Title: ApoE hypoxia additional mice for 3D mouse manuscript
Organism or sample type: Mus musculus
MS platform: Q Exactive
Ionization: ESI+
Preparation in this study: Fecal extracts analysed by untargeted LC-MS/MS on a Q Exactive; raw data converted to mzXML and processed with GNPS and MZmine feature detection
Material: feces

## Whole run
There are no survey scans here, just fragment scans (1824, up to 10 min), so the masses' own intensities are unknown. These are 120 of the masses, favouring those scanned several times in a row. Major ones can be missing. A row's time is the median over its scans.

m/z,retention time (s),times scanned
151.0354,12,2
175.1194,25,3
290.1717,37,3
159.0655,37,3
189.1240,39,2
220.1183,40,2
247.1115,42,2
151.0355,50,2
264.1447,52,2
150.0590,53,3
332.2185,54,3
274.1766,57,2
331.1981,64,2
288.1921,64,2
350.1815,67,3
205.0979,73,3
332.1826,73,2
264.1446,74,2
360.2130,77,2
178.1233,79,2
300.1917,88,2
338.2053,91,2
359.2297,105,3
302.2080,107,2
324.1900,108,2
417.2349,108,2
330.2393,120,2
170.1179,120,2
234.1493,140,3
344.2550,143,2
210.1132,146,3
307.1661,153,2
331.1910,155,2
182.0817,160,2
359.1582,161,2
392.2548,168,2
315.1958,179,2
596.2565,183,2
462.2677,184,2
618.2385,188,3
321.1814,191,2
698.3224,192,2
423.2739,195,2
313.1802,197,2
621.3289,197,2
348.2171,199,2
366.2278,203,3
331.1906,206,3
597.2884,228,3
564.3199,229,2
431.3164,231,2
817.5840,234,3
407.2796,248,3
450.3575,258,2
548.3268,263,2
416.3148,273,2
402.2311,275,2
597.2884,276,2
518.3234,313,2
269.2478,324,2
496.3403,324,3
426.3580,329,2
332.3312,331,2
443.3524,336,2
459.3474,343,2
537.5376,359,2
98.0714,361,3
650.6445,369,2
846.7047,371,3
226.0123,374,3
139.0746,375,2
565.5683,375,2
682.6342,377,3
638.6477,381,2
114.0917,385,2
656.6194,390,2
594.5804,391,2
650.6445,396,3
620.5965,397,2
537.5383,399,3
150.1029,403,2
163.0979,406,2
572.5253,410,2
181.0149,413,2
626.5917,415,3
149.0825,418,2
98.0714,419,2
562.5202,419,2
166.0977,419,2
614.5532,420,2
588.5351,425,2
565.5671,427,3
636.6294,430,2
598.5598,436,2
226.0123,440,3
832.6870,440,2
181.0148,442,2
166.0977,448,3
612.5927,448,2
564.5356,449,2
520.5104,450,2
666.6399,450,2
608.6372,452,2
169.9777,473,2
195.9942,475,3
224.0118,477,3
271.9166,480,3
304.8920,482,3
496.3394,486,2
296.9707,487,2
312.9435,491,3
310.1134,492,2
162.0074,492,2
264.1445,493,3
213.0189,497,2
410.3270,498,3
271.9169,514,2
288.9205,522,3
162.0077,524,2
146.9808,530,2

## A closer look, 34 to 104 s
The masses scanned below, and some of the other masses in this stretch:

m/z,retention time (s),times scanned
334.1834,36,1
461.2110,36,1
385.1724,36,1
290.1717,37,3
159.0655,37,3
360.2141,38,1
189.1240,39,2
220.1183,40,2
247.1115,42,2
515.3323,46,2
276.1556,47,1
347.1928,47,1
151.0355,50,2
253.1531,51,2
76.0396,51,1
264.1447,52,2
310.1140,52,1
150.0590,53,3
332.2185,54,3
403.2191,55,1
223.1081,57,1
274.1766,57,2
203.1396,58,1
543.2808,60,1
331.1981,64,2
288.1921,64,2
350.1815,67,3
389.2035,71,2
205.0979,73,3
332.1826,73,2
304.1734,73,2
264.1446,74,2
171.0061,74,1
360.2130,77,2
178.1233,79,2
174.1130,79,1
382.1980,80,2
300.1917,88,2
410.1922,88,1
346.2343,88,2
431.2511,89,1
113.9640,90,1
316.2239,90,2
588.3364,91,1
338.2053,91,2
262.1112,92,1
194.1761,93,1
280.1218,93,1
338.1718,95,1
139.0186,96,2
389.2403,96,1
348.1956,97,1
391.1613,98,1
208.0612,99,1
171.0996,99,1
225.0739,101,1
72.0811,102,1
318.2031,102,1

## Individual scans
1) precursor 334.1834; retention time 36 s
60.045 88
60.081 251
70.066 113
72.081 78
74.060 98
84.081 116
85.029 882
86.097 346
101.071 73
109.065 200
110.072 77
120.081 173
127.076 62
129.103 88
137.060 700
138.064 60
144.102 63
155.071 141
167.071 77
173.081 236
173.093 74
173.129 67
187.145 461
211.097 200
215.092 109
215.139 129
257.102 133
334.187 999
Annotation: Low-mass fragments fit 144.102 C7H14NO2+, 137.060 C8H9O2+, 129.103 C6H13N2O+, 127.076 C7H11O2+, 120.081 C8H10N+, 110.072 C5H8N3+, 109.065 C7H9O+, 101.071 C4H9N2O+, 86.097 C5H12N+, 85.029 C4H5O2+, 84.081 C5H10N+, 74.060 C3H8NO+, 72.081 C4H10N+, 70.066 C4H8N+, 60.081 C3H10N+, 60.045 C2H6NO+.

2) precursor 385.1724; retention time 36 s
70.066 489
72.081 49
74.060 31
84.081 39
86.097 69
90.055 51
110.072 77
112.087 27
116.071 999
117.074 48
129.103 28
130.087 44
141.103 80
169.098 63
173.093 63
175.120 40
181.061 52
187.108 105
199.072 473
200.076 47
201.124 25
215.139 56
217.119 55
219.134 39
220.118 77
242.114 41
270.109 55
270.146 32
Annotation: Ion C16H25N4O7+, likely [M+H]+ of C16H24N4O7; structure open.
Peak formulas, by exact mass:
  70.066 C4H8N+
  72.081 C4H10N+
  86.097 C5H12N+
  90.055 C3H8NO2+
  110.072 C5H8N3+
  116.071 C5H10NO2+
  130.087 C6H12NO2+
  141.103 C7H13N2O+
  169.098 C8H13N2O2+
  173.093 C7H13N2O3+
  181.061 C8H9N2O3+
  187.108 C8H15N2O3+
  199.072 C8H11N2O4+
  215.139 C10H19N2O3+
  217.119 C9H17N2O4+
  220.118 C9H18NO5+
  242.114 C10H16N3O4+
  270.109 C11H16N3O5+

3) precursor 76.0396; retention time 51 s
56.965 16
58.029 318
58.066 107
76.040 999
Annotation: Ion C2H6NO2+, likely [M+H]+ of C2H5NO2; structure open.
Structure candidates for C2H5NO2 [M+H]+, most likely first:
  Glycine, NCC(=O)O, p=0.45
  none of these, p=0.55
Peak formulas, by exact mass:
  58.029 C2H4NO+ (H2O lost)
  76.040 precursor

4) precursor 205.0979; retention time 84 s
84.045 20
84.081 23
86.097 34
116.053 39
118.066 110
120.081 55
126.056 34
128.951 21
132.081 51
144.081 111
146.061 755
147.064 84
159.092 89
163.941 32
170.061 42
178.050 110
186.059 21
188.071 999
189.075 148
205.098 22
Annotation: C11H12N2O2, seen as [M+H]+. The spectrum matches Tryptophan, NC(Cc1c[nH]c2ccccc12)C(=O)O (MSI level 2). Ambiguous: O=C(O)CNCc1c[nH]c2ccccc12 fits too.
Peak formulas, by exact mass:
  118.066 C8H8N+ (C3H5NO2 lost)
  132.081 C9H10N+ (C2H3NO2 lost)
  144.081 C10H10N+ (CH3NO2 lost)
  146.061 C9H8NO+ (C2H5NO lost)
  159.092 C10H11N2+ (CH2O2 lost)
  170.061 C11H8NO+ (H2O + NH3 lost)
  188.071 C11H10NO2+ (NH3 lost)
  205.098 precursor

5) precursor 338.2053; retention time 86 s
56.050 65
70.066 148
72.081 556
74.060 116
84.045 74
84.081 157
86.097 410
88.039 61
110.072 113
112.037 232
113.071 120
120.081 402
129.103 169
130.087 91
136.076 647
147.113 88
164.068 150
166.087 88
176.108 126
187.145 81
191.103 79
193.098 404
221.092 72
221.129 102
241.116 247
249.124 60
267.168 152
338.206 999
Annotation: Ion C15H29N3NaO4+, likely [M+Na]+ of C15H29N3O4; structure open. This ion alone may not settle the call.
Peak formulas, by exact mass:
  56.050 C3H6N+
  70.066 C4H8N+
  72.081 C4H10N+
  74.060 C3H8NO+
  84.045 C4H6NO+
  84.081 C5H10N+
  86.097 C5H12N+
  88.039 C3H6NO2+
  110.072 C5H8N3+
  112.037 C3H7NNaO2+
  113.071 C5H9N2O+
  120.081 C8H10N+
  129.103 C6H13N2O+
  130.087 C6H12NO2+
  136.076 C8H10NO+
  147.113 C6H15N2O2+
  164.068 C7H11NNaO2+
  166.087 C9H12NO2+
  176.108 C11H14NO+
  187.145 C9H19N2O2+
  191.103 C7H15N2O4+
  221.129 C12H17N2O2+
  241.116 C9H18N2NaO4+ (C6H11N lost)
  267.168 C12H24N2NaO3+ (C3H5NO lost)
  338.206 precursor

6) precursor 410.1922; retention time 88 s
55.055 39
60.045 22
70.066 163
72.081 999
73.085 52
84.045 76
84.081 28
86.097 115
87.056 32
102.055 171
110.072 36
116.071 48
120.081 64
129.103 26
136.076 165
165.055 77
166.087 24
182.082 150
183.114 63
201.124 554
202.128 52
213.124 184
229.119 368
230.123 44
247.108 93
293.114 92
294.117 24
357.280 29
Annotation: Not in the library, but it fragments like Glu-Val-Phe (CC(C)C(NC(=O)C(N)CCC(=O)O)C(=O)NC(Cc1ccccc1)C(=O)O) offset by +15.9949 = +O. (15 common, 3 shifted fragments) That gives C19H27N3O7 ([M+H]+). The formula is firmer than the structure.
Peak formulas, by exact mass:
  55.055 C4H7+
  60.045 C2H6NO+
  70.066 C4H8N+
  72.081 C4H10N+
  84.045 C4H6NO+
  84.081 C5H10N+
  86.097 C5H12N+
  87.056 C3H7N2O+
  102.055 C4H8NO2+
  110.072 C5H8N3+
  116.071 C5H10NO2+
  120.081 C8H10N+
  129.103 C6H13N2O+
  136.076 C8H10NO+
  165.055 C9H9O3+
  166.087 C9H12NO2+
  182.082 C9H12NO3+
  183.114 C9H15N2O2+
  201.124 C9H17N2O3+
  213.124 C10H17N2O3+
  229.119 C10H17N2O4+

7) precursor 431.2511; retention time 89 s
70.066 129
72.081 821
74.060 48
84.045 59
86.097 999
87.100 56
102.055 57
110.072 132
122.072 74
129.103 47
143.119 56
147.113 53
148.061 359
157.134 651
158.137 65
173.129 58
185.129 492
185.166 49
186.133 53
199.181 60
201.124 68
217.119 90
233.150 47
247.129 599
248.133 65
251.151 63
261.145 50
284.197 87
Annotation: Ion C19H35N4O7+, likely [M+H]+ of C19H34N4O7; structure open.
Peak formulas, by exact mass:
  70.066 C4H8N+
  72.081 C4H10N+
  74.060 C3H8NO+
  84.045 C4H6NO+
  86.097 C5H12N+
  102.055 C4H8NO2+
  110.072 C5H8N3+
  122.072 C6H8N3+
  129.103 C6H13N2O+
  143.119 C7H15N2O+
  147.113 C6H15N2O2+
  148.061 C5H10NO4+
  157.134 C8H17N2O+
  173.129 C8H17N2O2+
  185.129 C9H17N2O2+
  185.166 C10H21N2O+
  199.181 C11H23N2O+
  201.124 C9H17N2O3+
  217.119 C9H17N2O4+
  233.150 C10H21N2O4+
  247.129 C10H19N2O5+
  261.145 C11H21N2O5+
  284.197 C14H26N3O3+

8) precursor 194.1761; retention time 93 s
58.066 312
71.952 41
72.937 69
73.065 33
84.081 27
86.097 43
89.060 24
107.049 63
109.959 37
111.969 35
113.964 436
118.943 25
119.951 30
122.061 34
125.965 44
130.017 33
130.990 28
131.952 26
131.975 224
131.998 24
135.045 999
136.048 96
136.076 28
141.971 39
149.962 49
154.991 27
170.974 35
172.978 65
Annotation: Best ion formula, uncertain: C9H24NO3+. The call may need more than this one scan.

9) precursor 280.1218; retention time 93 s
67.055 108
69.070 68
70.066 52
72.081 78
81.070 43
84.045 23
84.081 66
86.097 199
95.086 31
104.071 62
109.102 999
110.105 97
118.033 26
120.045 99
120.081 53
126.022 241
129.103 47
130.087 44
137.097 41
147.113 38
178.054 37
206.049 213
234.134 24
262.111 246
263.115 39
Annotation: Ion C11H22NO5S+, likely [M+H]+ of C11H21NO5S; structure open.
Peak formulas, by exact mass:
  67.055 C5H7+
  69.070 C5H9+
  70.066 C4H8N+
  72.081 C4H10N+
  81.070 C6H9+
  84.081 C5H10N+
  86.097 C5H12N+
  104.071 C4H10NO2+
  109.102 C8H13+
  120.045 C7H6NO+
  120.081 C8H10N+
  126.022 C2H8NO3S+
  130.087 C6H12NO2+
  137.097 C9H13O+
  206.049 C7H12NO4S+ (C4H10O lost)
  262.111 C11H20NO4S+ (H2O lost)

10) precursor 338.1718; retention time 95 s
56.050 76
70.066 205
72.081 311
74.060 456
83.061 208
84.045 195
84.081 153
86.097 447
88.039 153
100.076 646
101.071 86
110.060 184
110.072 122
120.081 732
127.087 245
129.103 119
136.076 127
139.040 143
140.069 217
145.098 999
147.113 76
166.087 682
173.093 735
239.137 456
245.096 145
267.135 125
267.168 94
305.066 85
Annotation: [M+H]+ of C16H23N3O5; a weak lead is Ala-Thr-Phe, CC(N)C(=O)NC(C(=O)NC(Cc1ccccc1)C(=O)O)C(C)O or something close to it.
Structure candidates for C16H23N3O5 [M+H]+, most likely first:
  Ala-Thr-Phe, CC(N)C(=O)NC(C(=O)NC(Cc1ccccc1)C(=O)O)C(C)O, p=0.40
  Thr-Ala-Phe, CC(NC(=O)C(N)C(C)O)C(=O)NC(Cc1ccccc1)C(=O)O, p=0.13
  none of these, p=0.47
Peak formulas, by exact mass:
  56.050 C3H6N+
  70.066 C4H8N+
  72.081 C4H10N+
  74.060 C3H8NO+
  83.061 C4H7N2+
  84.045 C4H6NO+
  84.081 C5H10N+
  86.097 C5H12N+
  88.039 C3H6NO2+
  100.076 C5H10NO+
  101.071 C4H9N2O+
  110.060 C6H8NO+
  110.072 C5H8N3+
  120.081 C8H10N+
  127.087 C6H11N2O+
  129.103 C6H13N2O+
  136.076 C8H10NO+
  139.040 C7H7O3+
  145.098 C6H13N2O2+
  147.113 C6H15N2O2+
  166.087 C9H12NO2+
  173.093 C7H13N2O3+
  267.135 C13H19N2O4+ (C3H5NO lost)

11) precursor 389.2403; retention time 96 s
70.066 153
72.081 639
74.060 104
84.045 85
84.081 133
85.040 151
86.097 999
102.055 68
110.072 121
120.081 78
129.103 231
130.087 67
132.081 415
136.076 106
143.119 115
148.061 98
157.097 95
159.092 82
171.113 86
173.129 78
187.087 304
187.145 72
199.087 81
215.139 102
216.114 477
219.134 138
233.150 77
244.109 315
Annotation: Ion C17H33N4O6+, likely [M+H]+ of C17H32N4O6; structure open. This scan alone may not settle the call.
Peak formulas, by exact mass:
  70.066 C4H8N+
  72.081 C4H10N+
  74.060 C3H8NO+
  84.045 C4H6NO+
  84.081 C5H10N+
  85.040 C3H5N2O+
  86.097 C5H12N+
  102.055 C4H8NO2+
  110.072 C5H8N3+
  120.081 C8H10N+
  129.103 C6H13N2O+
  130.087 C6H12NO2+
  132.081 C9H10N+
  136.076 C8H10NO+
  143.119 C7H15N2O+
  148.061 C5H10NO4+
  157.097 C7H13N2O2+
  159.092 C10H11N2+
  171.113 C8H15N2O2+
  173.129 C8H17N2O2+
  187.087 C11H11N2O+
  187.145 C9H19N2O2+
  199.087 C12H11N2O+
  215.139 C10H19N2O3+
  219.134 C9H19N2O4+
  233.150 C10H21N2O4+

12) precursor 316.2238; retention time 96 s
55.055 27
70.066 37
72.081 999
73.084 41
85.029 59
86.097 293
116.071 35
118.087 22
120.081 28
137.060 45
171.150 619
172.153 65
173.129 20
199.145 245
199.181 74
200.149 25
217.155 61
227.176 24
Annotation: Appears at about the same time as scan 5, and the two masses fit one molecule, C15H29N3O4, as [M+Na]+ there and [M+H]+ here. [M+H]+ of C15H29N3O4; probably CC(C)C(N)C(=O)NC(C(=O)NC(C(=O)O)C(C)C)C(C)C or a near isomer.
Peak formulas, by exact mass:
  72.081 C4H10N+
  85.029 C4H5O2+
  86.097 C5H12N+
  137.060 C8H9O2+
  171.150 C9H19N2O+
  199.145 C10H19N2O2+
  199.181 C11H23N2O+
  217.155 C10H21N2O3+ (C5H9NO lost)

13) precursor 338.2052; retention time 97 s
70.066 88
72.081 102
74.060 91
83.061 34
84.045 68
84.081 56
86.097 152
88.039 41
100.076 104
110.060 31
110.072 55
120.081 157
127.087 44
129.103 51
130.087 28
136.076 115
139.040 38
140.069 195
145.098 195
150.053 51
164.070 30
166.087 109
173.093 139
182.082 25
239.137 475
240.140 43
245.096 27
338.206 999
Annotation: Appears at about the same time as scan 12, and together they fit one molecule, C15H29N3O4, as [M+H]+ there and [M+Na]+ here. The ion is then C15H29N3NaO4+.
Structure candidates for C15H29N3O4 [M+Na]+, most likely first:
  CC(C)C(N)C(=O)NC(C(=O)NC(C(=O)O)C(C)C)C(C)C, p=0.39
  none of these, p=0.61
Peak formulas, by exact mass:
  70.066 C4H8N+
  72.081 C4H10N+
  74.060 C3H8NO+
  83.061 C4H7N2+
  84.045 C4H6NO+
  84.081 C5H10N+
  86.097 C5H12N+
  88.039 C3H6NO2+
  100.076 C5H10NO+
  110.060 C6H8NO+
  110.072 C5H8N3+
  120.081 C8H10N+
  127.087 C6H11N2O+
  129.103 C6H13N2O+
  130.087 C6H12NO2+
  136.076 C8H10NO+
  139.040 C7H7O3+
  140.069 C5H11NNaO2+
  145.098 C6H13N2O2+
  150.053 C6H9NNaO2+
  164.070 C9H10NO2+
  166.087 C9H12NO2+
  173.093 C7H13N2O3+
  182.082 C9H12NO3+
  239.137 C10H20N2NaO3+ (C5H9NO lost)
  338.206 precursor

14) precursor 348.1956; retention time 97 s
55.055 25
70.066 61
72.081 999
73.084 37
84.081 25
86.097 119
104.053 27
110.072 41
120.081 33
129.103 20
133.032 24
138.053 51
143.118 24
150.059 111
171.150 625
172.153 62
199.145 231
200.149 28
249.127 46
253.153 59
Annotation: [M+H]+ of C15H29N3O4S; a weak lead is Val-Val-Met, CSCCC(NC(=O)C(NC(=O)C(N)C(C)C)C(C)C)C(=O)O or something close to it.
Peak formulas, by exact mass:
  70.066 C4H8N+
  72.081 C4H10N+
  86.097 C5H12N+
  110.072 C5H8N3+
  150.059 C5H12NO2S+
  171.150 C9H19N2O+
  199.145 C10H19N2O2+
  249.127 C10H21N2O3S+ (C5H9NO lost)

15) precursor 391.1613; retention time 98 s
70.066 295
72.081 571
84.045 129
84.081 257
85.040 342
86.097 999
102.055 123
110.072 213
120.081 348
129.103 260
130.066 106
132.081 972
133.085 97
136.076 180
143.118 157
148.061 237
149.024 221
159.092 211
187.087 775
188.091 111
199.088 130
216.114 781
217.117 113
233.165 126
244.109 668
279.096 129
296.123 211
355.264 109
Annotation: [M+H]+ of C18H22N4O6; probably NCC(=O)NC(Cc1c[nH]c2ccccc12)C(=O)NC(CCC(=O)O)C(=O)O or a near isomer.
Peak formulas, by exact mass:
  70.066 C4H8N+
  72.081 C4H10N+
  84.045 C4H6NO+
  84.081 C5H10N+
  85.040 C3H5N2O+
  86.097 C5H12N+
  102.055 C4H8NO2+
  110.072 C5H8N3+
  120.081 C8H10N+
  129.103 C6H13N2O+
  130.066 C9H8N+
  132.081 C9H10N+
  136.076 C8H10NO+
  143.118 C7H15N2O+
  148.061 C5H10NO4+
  149.024 C8H5O3+
  159.092 C10H11N2+
  187.087 C11H11N2O+
  199.088 C12H11N2O+
  216.114 C12H14N3O+
  233.165 C14H21N2O+
  244.109 C13H14N3O2+

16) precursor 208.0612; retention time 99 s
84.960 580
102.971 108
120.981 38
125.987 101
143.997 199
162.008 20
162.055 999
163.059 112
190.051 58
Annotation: Ion C10H10NO4+, likely [M+H]+ of C10H9NO4; structure open. Some main peaks are unassigned, so the spectrum may be mixed.

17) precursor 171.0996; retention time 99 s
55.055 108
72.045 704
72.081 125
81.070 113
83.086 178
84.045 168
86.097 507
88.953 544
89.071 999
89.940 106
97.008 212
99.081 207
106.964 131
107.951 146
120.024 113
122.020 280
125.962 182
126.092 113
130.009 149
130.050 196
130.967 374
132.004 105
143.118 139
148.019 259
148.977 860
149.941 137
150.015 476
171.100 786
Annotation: Low-mass fragments fit 126.092 C7H12NO+, 99.081 C6H11O+.

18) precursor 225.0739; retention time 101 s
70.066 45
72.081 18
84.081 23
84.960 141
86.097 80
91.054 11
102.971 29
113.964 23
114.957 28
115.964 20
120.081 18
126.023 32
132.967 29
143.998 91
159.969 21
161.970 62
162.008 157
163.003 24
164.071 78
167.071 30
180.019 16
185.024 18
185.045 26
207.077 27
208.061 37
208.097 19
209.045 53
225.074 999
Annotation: Low-mass fragments fit 120.081 C8H10N+, 72.081 C4H10N+, 70.066 C4H8N+.

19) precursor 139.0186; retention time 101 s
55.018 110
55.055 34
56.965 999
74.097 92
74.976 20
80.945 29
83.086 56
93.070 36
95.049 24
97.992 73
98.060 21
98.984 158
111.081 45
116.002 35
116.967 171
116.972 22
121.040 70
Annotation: Reads as calcium adduct ion (CaC4H7N2O+).

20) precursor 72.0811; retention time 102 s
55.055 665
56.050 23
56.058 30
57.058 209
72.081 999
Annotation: Best ion formula, uncertain: C4H10N+. May be an in-source fragment.
Peak formulas, by exact mass:
  55.055 C4H7+ (NH3 lost)
  72.081 precursor

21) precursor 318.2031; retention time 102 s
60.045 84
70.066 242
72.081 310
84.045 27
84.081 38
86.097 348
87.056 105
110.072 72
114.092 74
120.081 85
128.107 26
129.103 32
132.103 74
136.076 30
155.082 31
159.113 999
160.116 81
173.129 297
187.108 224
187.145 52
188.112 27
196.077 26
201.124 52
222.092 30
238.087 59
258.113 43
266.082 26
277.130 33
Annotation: Ion C14H28N3O5+, likely [M+H]+ of C14H27N3O5; structure open.
Structure candidates for C14H27N3O5 [M+H]+, most likely first:
  Ser-Val-Ile, CCC(C)C(NC(=O)C(NC(=O)C(N)CO)C(C)C)C(=O)O, p=0.20
  Ser-Val-Leu, CC(C)CC(NC(=O)C(NC(=O)C(N)CO)C(C)C)C(=O)O, p=0.15
  Ser-Leu-Val, CC(C)CC(NC(=O)C(N)CO)C(=O)NC(C(=O)O)C(C)C, p=0.07
  none of these, p=0.58
Peak formulas, by exact mass:
  60.045 C2H6NO+
  70.066 C4H8N+
  72.081 C4H10N+
  86.097 C5H12N+
  87.056 C3H7N2O+
  110.072 C5H8N3+
  114.092 C6H12NO+
  120.081 C8H10N+
  132.103 C6H14NO2+
  159.113 C7H15N2O2+
  173.129 C8H17N2O2+
  187.108 C8H15N2O3+
  187.145 C9H19N2O2+
  201.124 C9H17N2O3+

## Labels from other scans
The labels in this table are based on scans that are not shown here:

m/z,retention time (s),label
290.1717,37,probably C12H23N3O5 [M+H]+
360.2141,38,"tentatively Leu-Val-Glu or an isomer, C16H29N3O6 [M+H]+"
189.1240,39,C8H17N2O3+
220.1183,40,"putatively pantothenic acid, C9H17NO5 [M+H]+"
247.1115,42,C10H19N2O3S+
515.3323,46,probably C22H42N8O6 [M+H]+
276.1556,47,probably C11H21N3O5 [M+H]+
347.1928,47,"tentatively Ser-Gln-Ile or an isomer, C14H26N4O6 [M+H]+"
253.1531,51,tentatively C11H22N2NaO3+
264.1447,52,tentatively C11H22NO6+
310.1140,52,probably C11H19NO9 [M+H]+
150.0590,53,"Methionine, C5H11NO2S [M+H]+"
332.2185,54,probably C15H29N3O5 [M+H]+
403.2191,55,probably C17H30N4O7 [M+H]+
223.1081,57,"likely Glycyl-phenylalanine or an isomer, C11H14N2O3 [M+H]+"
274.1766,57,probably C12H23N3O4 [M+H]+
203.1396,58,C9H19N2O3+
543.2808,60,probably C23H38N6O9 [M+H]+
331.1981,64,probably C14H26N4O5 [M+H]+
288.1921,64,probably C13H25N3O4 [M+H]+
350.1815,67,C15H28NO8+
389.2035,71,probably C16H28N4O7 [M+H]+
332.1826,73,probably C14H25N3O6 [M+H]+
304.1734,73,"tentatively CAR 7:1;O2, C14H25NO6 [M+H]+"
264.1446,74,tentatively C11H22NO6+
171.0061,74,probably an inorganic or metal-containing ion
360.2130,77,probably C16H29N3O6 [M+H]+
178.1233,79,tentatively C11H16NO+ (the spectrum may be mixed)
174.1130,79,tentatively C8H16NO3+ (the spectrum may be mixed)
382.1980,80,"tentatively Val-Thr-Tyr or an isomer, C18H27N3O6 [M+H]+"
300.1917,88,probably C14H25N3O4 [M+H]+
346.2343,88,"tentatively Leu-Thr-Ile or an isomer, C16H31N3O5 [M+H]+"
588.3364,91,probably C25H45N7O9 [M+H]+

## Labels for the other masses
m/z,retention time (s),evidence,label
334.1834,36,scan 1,not assigned
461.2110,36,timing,probably [2M+Na]+ of the molecule that gives 220.1183 (putatively pantothenic acid)
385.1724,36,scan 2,probably C16H24N4O7 [M+H]+
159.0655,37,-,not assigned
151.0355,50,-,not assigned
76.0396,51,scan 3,probably C2H5NO2 [M+H]+
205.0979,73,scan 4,"putatively Tryptophan or an isomer, C11H12N2O2 [M+H]+"
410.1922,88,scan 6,probably C19H27N3O7 [M+H]+
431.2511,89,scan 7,probably C19H34N4O7 [M+H]+
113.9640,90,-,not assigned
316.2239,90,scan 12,"likely CC(C)C(N)C(=O)NC(C(=O)NC(C(=O)O)C(C)C)C(C)C or an isomer, C15H29N3O4 [M+H]+"
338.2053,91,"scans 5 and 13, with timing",probably [M+Na]+ of the molecule that gives 316.2239 (likely CC(C)C(N)C(=O)NC(C(=O)NC(C(=O)O)C(C)C)C(C)C or an isomer)
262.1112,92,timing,probably [M+H-H2O]+ of the molecule that gives 280.1218 (C11H21NO5S)
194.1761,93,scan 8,tentatively C9H24NO3+
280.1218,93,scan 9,probably C11H21NO5S [M+H]+
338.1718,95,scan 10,"tentatively Ala-Thr-Phe or an isomer, C16H23N3O5 [M+H]+"
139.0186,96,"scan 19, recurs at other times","probably a calcium adduct ion (perhaps background, or a peak's tail)"
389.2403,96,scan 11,probably C17H32N4O6 [M+H]+
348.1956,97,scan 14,"tentatively Val-Val-Met or an isomer, C15H29N3O4S [M+H]+"
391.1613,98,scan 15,"likely NCC(=O)NC(Cc1c[nH]c2ccccc12)C(=O)NC(CCC(=O)O)C(=O)O or an isomer, C18H22N4O6 [M+H]+"
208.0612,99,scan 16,probably C10H9NO4 [M+H]+ (the spectrum may be mixed)
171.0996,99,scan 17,not assigned
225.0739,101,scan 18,not assigned
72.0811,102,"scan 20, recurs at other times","tentatively C4H10N+ (perhaps background, or a peak's tail)"
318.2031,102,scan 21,probably C14H27N3O5 [M+H]+

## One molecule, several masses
- At 40 s, 2 masses probably come from one molecule, putatively pantothenic acid (C9H17NO5): 220.1183 [M+H]+ and 461.2110 [2M+Na]+.
- At 90 s, 2 masses probably come from one molecule, likely CC(C)C(N)C(=O)NC(C(=O)NC(C(=O)O)C(C)C)C(C)C or an isomer (C15H29N3O4): 316.2239 [M+H]+ and 338.2053 [M+Na]+.
- At 93 s, 2 masses probably come from one molecule, C11H21NO5S: 280.1218 [M+H]+ and 262.1112 [M+H-H2O]+.